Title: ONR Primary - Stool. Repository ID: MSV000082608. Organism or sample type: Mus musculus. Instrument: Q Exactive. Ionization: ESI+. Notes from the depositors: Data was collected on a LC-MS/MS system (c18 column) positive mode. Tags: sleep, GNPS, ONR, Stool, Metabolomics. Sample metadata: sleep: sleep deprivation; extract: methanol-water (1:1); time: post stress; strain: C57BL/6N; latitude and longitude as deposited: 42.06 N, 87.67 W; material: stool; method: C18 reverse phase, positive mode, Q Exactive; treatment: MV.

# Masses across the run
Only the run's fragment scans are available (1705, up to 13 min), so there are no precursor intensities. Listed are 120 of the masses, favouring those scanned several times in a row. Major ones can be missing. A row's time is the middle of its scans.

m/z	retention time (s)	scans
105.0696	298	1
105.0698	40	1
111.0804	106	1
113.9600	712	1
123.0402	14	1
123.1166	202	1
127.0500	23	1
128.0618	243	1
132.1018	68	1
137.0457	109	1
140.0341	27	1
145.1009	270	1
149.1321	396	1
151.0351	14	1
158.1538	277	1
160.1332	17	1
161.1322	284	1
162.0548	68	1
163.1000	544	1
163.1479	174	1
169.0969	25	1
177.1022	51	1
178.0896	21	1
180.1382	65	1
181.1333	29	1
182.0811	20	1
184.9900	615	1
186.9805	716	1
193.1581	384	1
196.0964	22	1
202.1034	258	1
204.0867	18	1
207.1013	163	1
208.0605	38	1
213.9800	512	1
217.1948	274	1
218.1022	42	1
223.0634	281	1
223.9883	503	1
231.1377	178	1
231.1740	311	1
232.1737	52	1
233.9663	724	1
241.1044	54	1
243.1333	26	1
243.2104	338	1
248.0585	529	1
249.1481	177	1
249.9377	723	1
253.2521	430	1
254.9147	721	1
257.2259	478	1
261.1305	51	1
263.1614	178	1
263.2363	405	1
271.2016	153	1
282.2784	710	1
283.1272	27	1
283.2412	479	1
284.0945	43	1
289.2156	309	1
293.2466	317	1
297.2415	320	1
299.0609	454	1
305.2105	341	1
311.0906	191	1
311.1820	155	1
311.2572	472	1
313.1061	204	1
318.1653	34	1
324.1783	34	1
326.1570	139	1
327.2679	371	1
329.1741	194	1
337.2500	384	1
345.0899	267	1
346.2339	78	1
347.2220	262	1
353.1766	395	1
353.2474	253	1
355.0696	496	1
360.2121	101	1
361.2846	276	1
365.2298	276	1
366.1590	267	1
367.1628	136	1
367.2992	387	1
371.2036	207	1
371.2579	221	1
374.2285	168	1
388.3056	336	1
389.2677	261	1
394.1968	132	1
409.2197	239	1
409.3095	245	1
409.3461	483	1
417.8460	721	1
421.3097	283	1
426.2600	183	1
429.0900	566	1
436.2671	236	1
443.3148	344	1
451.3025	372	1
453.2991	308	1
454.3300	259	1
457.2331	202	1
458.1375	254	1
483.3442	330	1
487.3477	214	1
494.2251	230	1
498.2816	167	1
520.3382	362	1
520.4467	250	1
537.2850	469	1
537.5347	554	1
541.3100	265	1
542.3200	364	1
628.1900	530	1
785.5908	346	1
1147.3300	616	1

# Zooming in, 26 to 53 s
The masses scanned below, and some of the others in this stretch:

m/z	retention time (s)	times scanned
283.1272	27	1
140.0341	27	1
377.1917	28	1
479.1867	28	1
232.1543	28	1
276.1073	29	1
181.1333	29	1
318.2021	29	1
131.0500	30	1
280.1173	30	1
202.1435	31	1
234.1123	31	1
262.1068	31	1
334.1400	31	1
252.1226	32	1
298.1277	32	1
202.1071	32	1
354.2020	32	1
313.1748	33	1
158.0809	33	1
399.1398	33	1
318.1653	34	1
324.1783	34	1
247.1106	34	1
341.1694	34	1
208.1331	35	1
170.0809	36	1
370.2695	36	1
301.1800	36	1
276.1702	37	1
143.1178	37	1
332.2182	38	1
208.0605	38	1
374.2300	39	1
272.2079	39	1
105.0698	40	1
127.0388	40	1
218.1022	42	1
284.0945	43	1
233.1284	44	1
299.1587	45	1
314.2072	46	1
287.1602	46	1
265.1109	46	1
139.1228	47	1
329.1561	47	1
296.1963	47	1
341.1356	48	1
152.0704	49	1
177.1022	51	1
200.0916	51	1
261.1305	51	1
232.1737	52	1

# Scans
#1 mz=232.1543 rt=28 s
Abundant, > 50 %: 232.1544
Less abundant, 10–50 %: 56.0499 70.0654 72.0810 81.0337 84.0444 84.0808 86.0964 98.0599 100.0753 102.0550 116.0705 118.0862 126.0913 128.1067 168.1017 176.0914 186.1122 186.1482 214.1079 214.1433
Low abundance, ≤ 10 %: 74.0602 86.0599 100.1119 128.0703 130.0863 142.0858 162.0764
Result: Ion formula C11H22NO4+; adduct and structure open.
Peak assignments: 56.0499 C3H6N+; 70.0654 C4H8N+; 72.0810 C4H10N+; 74.0602 C3H8NO+; 81.0337 C5H5O+; 84.0444 C4H6NO+; 84.0808 C5H10N+; 86.0599 C4H8NO+; 86.0964 C5H12N+; 98.0599 C5H8NO+; 100.0753 C5H10NO+; 100.1119 C6H14N+; 102.0550 C4H8NO2+; 116.0705 C5H10NO2+; 118.0862 C5H12NO2+; 126.0913 C7H12NO+; 128.0703 C6H10NO2+; 128.1067 C7H14NO+; 130.0863 C6H12NO2+; 142.0858 C7H12NO2+; 162.0764 C6H12NO4+; 168.1017 C9H14NO2+; 176.0914 C7H14NO4+; 186.1122 C9H16NO3+; 186.1482 C10H20NO2+; 214.1433 C11H20NO3+; 232.1544 C11H22NO4+ precursor

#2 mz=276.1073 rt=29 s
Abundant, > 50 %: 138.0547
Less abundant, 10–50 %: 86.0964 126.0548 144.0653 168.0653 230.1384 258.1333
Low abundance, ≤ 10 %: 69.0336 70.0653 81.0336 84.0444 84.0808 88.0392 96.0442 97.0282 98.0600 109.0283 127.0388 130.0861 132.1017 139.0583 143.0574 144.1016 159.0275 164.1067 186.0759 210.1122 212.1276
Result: Ion formula C11H18NO7+; adduct and structure open.
Peak assignments: 84.0444 C4H6NO+; 84.0808 C5H10N+; 86.0964 C5H12N+; 88.0392 C3H6NO2+; 96.0442 C5H6NO+; 97.0282 C5H5O2+; 98.0600 C5H8NO+; 126.0548 C6H8NO2+; 127.0388 C6H7O3+; 130.0861 C6H12NO2+; 132.1017 C6H14NO2+; 138.0547 C7H8NO2+; 144.0653 C6H10NO3+; 168.0653 C8H10NO3+; 186.0759 C8H12NO4+
Ranked candidates: CC(O)=NC1C2OCC(O2)C(O)C1OC(C)C(=O)O as [M+H]+ 0.18; N-Acetylmuramic Acid, CC(=O)NC1C(O)OC(CO)C(O)C1OC(C)C(=O)O as [M+H-H2O]+ 0.16; none of these 0.66

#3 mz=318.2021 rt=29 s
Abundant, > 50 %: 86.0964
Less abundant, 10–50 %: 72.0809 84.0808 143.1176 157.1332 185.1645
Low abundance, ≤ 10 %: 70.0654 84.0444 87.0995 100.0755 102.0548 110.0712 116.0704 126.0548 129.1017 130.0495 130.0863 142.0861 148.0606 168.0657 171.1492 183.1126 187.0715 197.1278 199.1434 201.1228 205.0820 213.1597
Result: C14H28N3O5+; most likely C14H27N3O5 as [M+H]+. No structure assigned.
Peak assignments: 70.0654 C4H8N+; 72.0809 C4H10N+; 84.0444 C4H6NO+; 84.0808 C5H10N+; 86.0964 C5H12N+; 102.0548 C4H8NO2+; 116.0704 C5H10NO2+; 126.0548 C6H8NO2+; 129.1017 C6H13N2O+; 130.0863 C6H12NO2+; 143.1176 C7H15N2O+; 148.0606 C5H10NO4+; 157.1332 C8H17N2O+; 171.1492 C9H19N2O+; 185.1645 C10H21N2O+; 201.1228 C9H17N2O3+; 205.0820 C7H13N2O5+; 213.1597 C11H21N2O2+

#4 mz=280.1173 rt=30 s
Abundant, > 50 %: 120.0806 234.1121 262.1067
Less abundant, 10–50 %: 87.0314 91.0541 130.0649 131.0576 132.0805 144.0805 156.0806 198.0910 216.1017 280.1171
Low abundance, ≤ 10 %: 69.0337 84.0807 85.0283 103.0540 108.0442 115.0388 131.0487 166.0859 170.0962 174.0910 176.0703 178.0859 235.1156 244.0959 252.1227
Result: Ion formula C14H18NO5+; adduct and structure open. Class: Carboxylic acids and derivatives.
Peak assignments: 69.0337 C4H5O+; 84.0807 C5H10N+; 85.0283 C4H5O2+; 91.0541 C7H7+; 103.0540 C8H7+; 108.0442 C6H6NO+; 115.0388 C5H7O3+; 120.0806 C8H10N+; 130.0649 C9H8N+; 131.0487 C9H7O+; 132.0805 C9H10N+; 144.0805 C10H10N+; 156.0806 C11H10N+; 166.0859 C9H12NO2+; 170.0962 C12H12N+; 174.0910 C11H12NO+; 176.0703 C10H10NO2+; 178.0859 C10H12NO2+; 198.0910 C13H12NO+; 216.1017 C13H14NO2+; 234.1121 C13H16NO3+; 244.0959 C14H14NO3+; 252.1227 C13H18NO4+; 262.1067 C14H16NO4+; 280.1171 C14H18NO5+ precursor

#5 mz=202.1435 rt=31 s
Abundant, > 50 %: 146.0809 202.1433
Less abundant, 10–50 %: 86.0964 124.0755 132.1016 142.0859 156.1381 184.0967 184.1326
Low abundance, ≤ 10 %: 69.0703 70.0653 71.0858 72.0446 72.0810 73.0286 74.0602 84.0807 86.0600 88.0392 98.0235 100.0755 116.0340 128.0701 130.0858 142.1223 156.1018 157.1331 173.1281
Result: C10H20NO3+; most likely C10H19NO3 as [M+H]+. No structure assigned.
Peak assignments: 69.0703 C5H9+; 70.0653 C4H8N+; 71.0858 C5H11+; 72.0446 C3H6NO+; 72.0810 C4H10N+; 73.0286 C3H5O2+; 74.0602 C3H8NO+; 84.0807 C5H10N+; 86.0600 C4H8NO+; 86.0964 C5H12N+; 88.0392 C3H6NO2+; 98.0235 C4H4NO2+; 100.0755 C5H10NO+; 116.0340 C4H6NO3+; 124.0755 C7H10NO+; 128.0701 C6H10NO2+; 130.0858 C6H12NO2+; 132.1016 C6H14NO2+; 142.0859 C7H12NO2+; 142.1223 C8H16NO+; 146.0809 C6H12NO3+; 156.1018 C8H14NO2+; 156.1381 C9H18NO+; 184.1326 C10H18NO2+; 202.1433 C10H20NO3+ precursor

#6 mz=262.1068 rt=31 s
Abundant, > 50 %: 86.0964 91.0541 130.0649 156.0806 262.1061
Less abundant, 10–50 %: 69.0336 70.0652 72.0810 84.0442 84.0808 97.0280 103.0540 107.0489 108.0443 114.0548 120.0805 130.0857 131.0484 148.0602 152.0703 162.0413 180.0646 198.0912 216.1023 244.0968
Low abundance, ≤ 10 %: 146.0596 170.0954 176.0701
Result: Ion formula C14H16NO4+; adduct and structure open. Class: Carboxylic acids and derivatives.
Peak assignments: 69.0336 C4H5O+; 70.0652 C4H8N+; 72.0810 C4H10N+; 84.0442 C4H6NO+; 84.0808 C5H10N+; 91.0541 C7H7+; 97.0280 C5H5O2+; 103.0540 C8H7+; 107.0489 C7H7O+; 108.0443 C6H6NO+; 114.0548 C5H8NO2+; 120.0805 C8H10N+; 130.0649 C9H8N+; 130.0857 C6H12NO2+; 131.0484 C9H7O+; 146.0596 C9H8NO+; 148.0602 C5H10NO4+; 152.0703 C8H10NO2+; 156.0806 C11H10N+; 170.0954 C12H12N+; 176.0701 C10H10NO2+; 180.0646 C9H10NO3+; 198.0912 C13H12NO+; 216.1023 C13H14NO2+; 244.0968 C14H14NO3+; 262.1061 C14H16NO4+ precursor

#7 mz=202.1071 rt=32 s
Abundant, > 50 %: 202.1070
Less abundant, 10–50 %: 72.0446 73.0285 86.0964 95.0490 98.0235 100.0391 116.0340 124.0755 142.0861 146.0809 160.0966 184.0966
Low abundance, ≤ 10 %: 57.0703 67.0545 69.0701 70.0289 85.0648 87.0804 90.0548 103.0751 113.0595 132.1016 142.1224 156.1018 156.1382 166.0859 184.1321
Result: pantothenic acid, CC(C)(CO)C(O)C(=O)NCCC(=O)O; C9H17NO5, [M+H-H2O]+. No standard was run. Class: Organooxygen compounds.
Peak assignments: 57.0703 C4H9+; 67.0545 C5H7+; 69.0701 C5H9+; 70.0289 C3H4NO+; 72.0446 C3H6NO+; 73.0285 C3H5O2+; 85.0648 C5H9O+; 86.0964 C5H12N+; 87.0804 C5H11O+; 90.0548 C3H8NO2+; 95.0490 C6H7O+; 98.0235 C4H4NO2+; 100.0391 C4H6NO2+; 103.0751 C5H11O2+ (*C(O)C(C)(C)CO); 113.0595 C6H9O2+; 116.0340 C4H6NO3+ (*C(=O)NCCC(=O)O); 124.0755 C7H10NO+; 132.1016 C6H14NO2+; 142.0861 C7H12NO2+; 146.0809 C6H12NO3+ (*NC(=O)C(O)C(C)(C)CO); 156.1018 C8H14NO2+; 160.0966 C7H14NO3+; 166.0859 C9H12NO2+; 184.0966 C9H14NO3+; 202.1070 C9H16NO4+ precursor
Ranked candidates for C9H17NO5 [M+H-H2O]+: pantothenic acid, CC(C)(CO)C(O)C(=O)NCCC(=O)O 0.90; none of these 0.10

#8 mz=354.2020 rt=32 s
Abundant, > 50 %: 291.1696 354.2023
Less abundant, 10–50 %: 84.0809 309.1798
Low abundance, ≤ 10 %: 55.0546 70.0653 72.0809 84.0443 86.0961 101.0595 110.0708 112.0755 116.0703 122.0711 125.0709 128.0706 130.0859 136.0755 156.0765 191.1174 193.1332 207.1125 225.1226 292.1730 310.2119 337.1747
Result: Tentative composition C17H28N3O5+.
Peak assignments: 55.0546 C4H7+; 70.0653 C4H8N+; 84.0809 C5H10N+; 86.0961 C5H12N+; 101.0595 C5H9O2+; 110.0708 C5H8N3+; 112.0755 C6H10NO+; 116.0703 C5H10NO2+; 122.0711 C6H8N3+; 125.0709 C6H9N2O+; 130.0859 C6H12NO2+; 136.0755 C8H10NO+; 156.0765 C6H10N3O2+; 191.1174 C11H15N2O+; 207.1125 C11H15N2O2+; 225.1226 C11H17N2O3+; 291.1696 C16H23N2O3+; 309.1798 C16H25N2O4+; 310.2119 C16H28N3O3+; 337.1747 C17H25N2O5+; 354.2023 C17H28N3O5+ precursor

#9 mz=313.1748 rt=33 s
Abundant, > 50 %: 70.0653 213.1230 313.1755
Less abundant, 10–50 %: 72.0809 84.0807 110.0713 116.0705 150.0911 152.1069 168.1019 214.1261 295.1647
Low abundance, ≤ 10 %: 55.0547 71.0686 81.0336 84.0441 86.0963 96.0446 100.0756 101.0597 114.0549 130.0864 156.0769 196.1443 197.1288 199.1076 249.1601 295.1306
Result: Ion formula C15H25N2O5+; adduct and structure open. This ion alone may not settle the call.
Peak assignments: 55.0547 C4H7+; 70.0653 C4H8N+; 72.0809 C4H10N+; 81.0336 C5H5O+; 84.0441 C4H6NO+; 84.0807 C5H10N+; 86.0963 C5H12N+; 96.0446 C5H6NO+; 100.0756 C5H10NO+; 101.0597 C5H9O2+; 114.0549 C5H8NO2+; 116.0705 C5H10NO2+; 130.0864 C6H12NO2+; 150.0911 C9H12NO+; 152.1069 C9H14NO+; 168.1019 C9H14NO2+; 197.1288 C10H17N2O2+; 199.1076 C9H15N2O3+; 213.1230 C10H17N2O3+; 249.1601 C14H21N2O2+; 295.1647 C15H23N2O4+; 313.1755 C15H25N2O5+ precursor

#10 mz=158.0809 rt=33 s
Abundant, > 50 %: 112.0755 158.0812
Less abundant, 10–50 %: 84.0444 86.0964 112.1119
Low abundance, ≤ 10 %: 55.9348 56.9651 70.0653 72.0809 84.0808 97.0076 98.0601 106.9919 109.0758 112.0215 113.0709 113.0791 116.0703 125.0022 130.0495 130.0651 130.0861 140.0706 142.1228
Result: Ion formula C7H12NO3+; adduct and structure open. Class: Carboxylic acids and derivatives.
Peak assignments: 70.0653 C4H8N+; 72.0809 C4H10N+; 84.0444 C4H6NO+; 84.0808 C5H10N+; 86.0964 C5H12N+; 98.0601 C5H8NO+; 112.0755 C6H10NO+; 130.0861 C6H12NO2+; 140.0706 C7H10NO2+; 158.0812 C7H12NO3+ precursor
Ranked candidates: 2-(ethylamino)pentanedioic acid, CCNC(CCC(=O)O)C(=O)O as [M+H-H2O]+ 0.10; 1-ethyl-5-oxopyrrolidine-2-carboxylic acid, CCN1C(=O)CCC1C(=O)O as [M+H]+ 0.06; none of these 0.84

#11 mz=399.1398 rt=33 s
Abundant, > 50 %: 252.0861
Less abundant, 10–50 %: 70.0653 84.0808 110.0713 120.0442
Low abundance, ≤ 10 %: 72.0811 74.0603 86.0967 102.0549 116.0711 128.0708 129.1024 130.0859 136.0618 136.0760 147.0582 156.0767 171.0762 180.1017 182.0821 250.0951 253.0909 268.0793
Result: Low-mass fragments fit 110.0713 C5H8N3+, 86.0967 C5H12N+, 84.0808 C5H10N+, 72.0811 C4H10N+, 70.0653 C4H8N+.

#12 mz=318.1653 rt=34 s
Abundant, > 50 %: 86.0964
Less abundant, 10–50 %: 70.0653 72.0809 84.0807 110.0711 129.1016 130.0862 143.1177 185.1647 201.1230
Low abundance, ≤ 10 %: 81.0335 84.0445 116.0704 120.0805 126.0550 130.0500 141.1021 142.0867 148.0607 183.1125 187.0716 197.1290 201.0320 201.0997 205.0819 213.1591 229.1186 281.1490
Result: C13H24N3O6+; most likely C13H23N3O6 as [M+H]+. No structure assigned. Class: Polypeptides.
Peak assignments: 70.0653 C4H8N+; 72.0809 C4H10N+; 81.0335 C5H5O+; 84.0445 C4H6NO+; 84.0807 C5H10N+; 86.0964 C5H12N+; 110.0711 C5H8N3+; 120.0805 C8H10N+; 126.0550 C6H8NO2+; 129.1016 C6H13N2O+; 130.0862 C6H12NO2+; 142.0867 C7H12NO2+; 143.1177 C7H15N2O+; 148.0607 C5H10NO4+; 183.1125 C9H15N2O2+; 185.1647 C10H21N2O+; 187.0716 C7H11N2O4+; 197.1290 C10H17N2O2+; 201.1230 C9H17N2O3+; 229.1186 C10H17N2O4+

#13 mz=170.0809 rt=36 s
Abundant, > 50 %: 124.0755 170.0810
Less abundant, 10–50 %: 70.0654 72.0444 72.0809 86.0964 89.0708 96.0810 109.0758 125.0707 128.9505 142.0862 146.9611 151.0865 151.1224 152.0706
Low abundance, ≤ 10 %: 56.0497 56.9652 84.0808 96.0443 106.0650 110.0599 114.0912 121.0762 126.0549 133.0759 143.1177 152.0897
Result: C8H12NO3+; most likely C8H11NO3 as [M+H]+. No structure assigned.
Peak assignments: 56.0497 C3H6N+; 70.0654 C4H8N+; 72.0444 C3H6NO+; 72.0809 C4H10N+; 84.0808 C5H10N+; 86.0964 C5H12N+; 96.0443 C5H6NO+; 96.0810 C6H10N+; 106.0650 C7H8N+; 110.0599 C6H8NO+; 114.0912 C6H12NO+; 124.0755 C7H10NO+; 126.0549 C6H8NO2+; 142.0862 C7H12NO2+; 152.0706 C8H10NO2+; 170.0810 C8H12NO3+ precursor

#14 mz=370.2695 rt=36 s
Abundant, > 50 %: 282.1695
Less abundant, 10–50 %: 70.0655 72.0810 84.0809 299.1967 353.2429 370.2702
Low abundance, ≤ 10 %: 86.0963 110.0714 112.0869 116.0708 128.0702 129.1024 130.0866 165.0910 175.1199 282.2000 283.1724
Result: C19H36N3O4+; most likely C19H35N3O4 as [M+H]+. No structure assigned.
Peak assignments: 70.0655 C4H8N+; 72.0810 C4H10N+; 84.0809 C5H10N+; 110.0714 C5H8N3+; 282.1695 C15H24NO4+; 299.1967 C15H27N2O4+; 353.2429 C19H33N2O4+; 370.2702 C19H36N3O4+ precursor

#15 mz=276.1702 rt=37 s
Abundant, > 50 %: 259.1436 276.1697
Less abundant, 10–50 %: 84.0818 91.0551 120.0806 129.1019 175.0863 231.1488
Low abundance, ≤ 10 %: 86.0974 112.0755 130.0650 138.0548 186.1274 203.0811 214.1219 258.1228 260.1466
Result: Ion formula C15H22N3O2+; adduct and structure open. Class: Carboxylic acids and derivatives.
Peak assignments: 91.0551 C7H7+; 112.0755 C6H10NO+; 120.0806 C8H10N+; 129.1019 C6H13N2O+; 130.0650 C9H8N+; 138.0548 C7H8NO2+; 175.0863 C10H11N2O+; 186.1274 C13H16N+; 203.0811 C11H11N2O2+; 231.1488 C14H19N2O+; 259.1436 C15H19N2O2+; 276.1697 C15H22N3O2+ precursor
Ranked candidates for C15H21N3O2 [M+H]+: 3-(4-aminobutyl)-6-benzylpiperazine-2,5-dione, NCCCCC1NC(=O)C(Cc2ccccc2)NC1=O 0.41; none of these 0.59

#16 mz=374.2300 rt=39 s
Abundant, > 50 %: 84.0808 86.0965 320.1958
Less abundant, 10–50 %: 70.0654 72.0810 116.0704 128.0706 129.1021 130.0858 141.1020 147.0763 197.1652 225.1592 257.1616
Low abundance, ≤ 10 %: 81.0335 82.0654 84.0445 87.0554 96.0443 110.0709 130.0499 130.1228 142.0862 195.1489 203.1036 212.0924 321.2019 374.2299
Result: Low-mass fragments fit 147.0763 C5H11N2O3+, 141.1020 C7H13N2O+, 130.1228 C7H16NO+, 130.0499 C5H8NO3+, 129.1021 C6H13N2O+, 128.0706 C6H10NO2+, 116.0704 C5H10NO2+, 110.0709 C5H8N3+, 96.0443 C5H6NO+, 87.0554 C3H7N2O+, 86.0965 C5H12N+, 84.0808 C5H10N+, 84.0445 C4H6NO+, 82.0654 C5H8N+, 72.0810 C4H10N+, 70.0654 C4H8N+.

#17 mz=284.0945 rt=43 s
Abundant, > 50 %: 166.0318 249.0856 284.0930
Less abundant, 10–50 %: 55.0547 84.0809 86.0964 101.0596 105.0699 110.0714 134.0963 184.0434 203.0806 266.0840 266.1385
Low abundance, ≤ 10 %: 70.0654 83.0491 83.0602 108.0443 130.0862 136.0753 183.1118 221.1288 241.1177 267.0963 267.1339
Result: Precursor loses H2O to 266.0840. Low-mass fragments fit 136.0753 C8H10NO+, 134.0963 C9H12N+, 130.0862 C6H12NO2+, 108.0443 C6H6NO+, 105.0699 C8H9+, 101.0596 C5H9O2+, 86.0964 C5H12N+, 84.0809 C5H10N+, 83.0602 C4H7N2+, 83.0491 C5H7O+, 70.0654 C4H8N+, 55.0547 C4H7+.

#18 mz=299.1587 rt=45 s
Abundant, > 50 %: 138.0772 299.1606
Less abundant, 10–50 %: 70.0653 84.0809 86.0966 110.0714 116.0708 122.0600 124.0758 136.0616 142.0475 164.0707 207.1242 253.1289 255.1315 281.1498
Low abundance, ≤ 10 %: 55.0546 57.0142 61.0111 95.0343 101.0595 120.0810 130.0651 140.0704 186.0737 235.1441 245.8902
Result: Low-mass fragments fit 140.0704 C7H10NO2+, 138.0772 C5H8N5+, 136.0616 C5H6N5+, 130.0651 C9H8N+, 124.0758 C7H10NO+, 122.0600 C7H8NO+, 120.0810 C8H10N+, 116.0708 C5H10NO2+, 110.0714 C5H8N3+, 101.0595 C5H9O2+, 86.0966 C5H12N+, 84.0809 C5H10N+, 70.0653 C4H8N+, 55.0546 C4H7+.

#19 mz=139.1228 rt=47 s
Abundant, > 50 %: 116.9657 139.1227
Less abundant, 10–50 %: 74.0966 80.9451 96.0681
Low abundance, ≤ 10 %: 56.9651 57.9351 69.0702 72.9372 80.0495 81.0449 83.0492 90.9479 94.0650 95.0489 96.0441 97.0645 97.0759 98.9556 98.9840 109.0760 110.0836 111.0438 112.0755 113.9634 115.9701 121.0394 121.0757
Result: Tentative composition C8H15N2+. This ion alone may not settle the call.

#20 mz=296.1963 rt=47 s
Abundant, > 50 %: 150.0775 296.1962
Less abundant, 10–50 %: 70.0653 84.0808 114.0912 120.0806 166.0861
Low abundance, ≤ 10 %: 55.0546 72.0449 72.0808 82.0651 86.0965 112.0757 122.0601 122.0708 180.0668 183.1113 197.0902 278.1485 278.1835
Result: Tentative composition C15H26N3O3+. This ion alone may not settle the call.
Peak assignments: 55.0546 C4H7+; 70.0653 C4H8N+; 72.0449 C3H6NO+; 72.0808 C4H10N+; 82.0651 C5H8N+; 84.0808 C5H10N+; 86.0965 C5H12N+; 112.0757 C6H10NO+; 114.0912 C6H12NO+; 120.0806 C8H10N+; 122.0601 C7H8NO+; 122.0708 C6H8N3+; 166.0861 C9H12NO2+; 296.1962 C15H26N3O3+ precursor

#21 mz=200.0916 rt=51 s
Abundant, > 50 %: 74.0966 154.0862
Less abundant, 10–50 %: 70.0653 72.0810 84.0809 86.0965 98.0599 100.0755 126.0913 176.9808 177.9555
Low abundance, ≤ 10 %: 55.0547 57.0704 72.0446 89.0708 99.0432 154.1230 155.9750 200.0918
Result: Ion formula C9H14NO4+; adduct and structure open.
Peak assignments: 55.0547 C4H7+; 57.0704 C4H9+; 70.0653 C4H8N+; 72.0446 C3H6NO+; 72.0810 C4H10N+; 84.0809 C5H10N+; 86.0965 C5H12N+; 98.0599 C5H8NO+; 99.0432 C5H7O2+; 100.0755 C5H10NO+; 126.0913 C7H12NO+; 154.0862 C8H12NO2+; 200.0918 C9H14NO4+ precursor
Ranked candidates for C9H13NO4 [M+H]+: 1-(2-oxopropanoyl)piperidine-2-carboxylic acid, CC(=O)C(=O)N1CCCCC1C(=O)O 0.24; 1-(2-oxobutanoyl)pyrrolidine-2-carboxylic acid, CCC(=O)C(=O)N1CCCC1C(=O)O 0.06; none of these 0.70

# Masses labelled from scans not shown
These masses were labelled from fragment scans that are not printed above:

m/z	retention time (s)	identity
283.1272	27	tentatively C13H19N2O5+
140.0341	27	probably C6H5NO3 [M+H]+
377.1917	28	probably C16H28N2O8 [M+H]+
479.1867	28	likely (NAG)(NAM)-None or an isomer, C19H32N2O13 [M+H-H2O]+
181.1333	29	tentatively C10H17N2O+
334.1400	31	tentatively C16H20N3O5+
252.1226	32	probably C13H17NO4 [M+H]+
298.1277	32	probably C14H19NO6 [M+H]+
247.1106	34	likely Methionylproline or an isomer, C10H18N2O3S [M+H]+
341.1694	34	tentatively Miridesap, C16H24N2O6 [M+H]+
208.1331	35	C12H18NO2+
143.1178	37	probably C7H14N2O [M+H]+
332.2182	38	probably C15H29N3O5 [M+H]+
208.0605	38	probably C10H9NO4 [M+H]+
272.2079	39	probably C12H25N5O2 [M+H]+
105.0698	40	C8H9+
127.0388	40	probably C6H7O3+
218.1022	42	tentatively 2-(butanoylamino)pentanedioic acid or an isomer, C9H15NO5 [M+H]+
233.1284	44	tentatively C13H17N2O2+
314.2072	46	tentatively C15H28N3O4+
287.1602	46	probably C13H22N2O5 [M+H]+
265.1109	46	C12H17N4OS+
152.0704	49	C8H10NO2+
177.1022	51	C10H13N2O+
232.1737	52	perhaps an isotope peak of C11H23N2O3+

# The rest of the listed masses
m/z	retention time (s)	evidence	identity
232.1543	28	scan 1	C11H22NO4+
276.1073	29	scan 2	C11H18NO7+
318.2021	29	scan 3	probably C14H27N3O5 [M+H]+
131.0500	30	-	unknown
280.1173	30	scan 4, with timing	probably [M+H-H2O]+ of the molecule that gives 298.1277 (C14H19NO6)
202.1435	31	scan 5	probably C10H19NO3 [M+H]+
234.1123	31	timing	probably [M+H-H2O]+ of the molecule that gives 252.1226 (C13H17NO4)
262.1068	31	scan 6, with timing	probably [M+H-2H2O]+ of the molecule that gives 298.1277 (C14H19NO6)
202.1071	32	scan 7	pantothenic acid, C9H17NO5 [M+H-H2O]+
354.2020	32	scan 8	tentatively C17H28N3O5+
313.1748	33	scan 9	probably C15H25N2O5+
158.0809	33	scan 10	C7H12NO3+
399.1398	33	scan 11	unknown
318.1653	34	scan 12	probably C13H23N3O6 [M+H]+
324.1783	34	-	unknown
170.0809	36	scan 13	probably C8H11NO3 [M+H]+
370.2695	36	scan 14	probably C19H35N3O4 [M+H]+
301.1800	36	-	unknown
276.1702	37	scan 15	C15H22N3O2+
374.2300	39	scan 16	unknown
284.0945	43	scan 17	unknown
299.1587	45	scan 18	unknown
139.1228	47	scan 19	tentatively C8H15N2+
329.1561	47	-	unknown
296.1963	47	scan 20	tentatively C15H26N3O3+
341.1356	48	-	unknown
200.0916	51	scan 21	C9H14NO4+
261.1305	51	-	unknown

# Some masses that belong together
- At 32 s, 2 masses probably come from one molecule, C13H17NO4: 252.1226 [M+H]+ and 234.1123 [M+H-H2O]+.
- At 32 s, 3 masses probably come from one molecule, C14H19NO6: 298.1277 [M+H]+, 280.1173 [M+H-H2O]+ and 262.1068 [M+H-2H2O]+.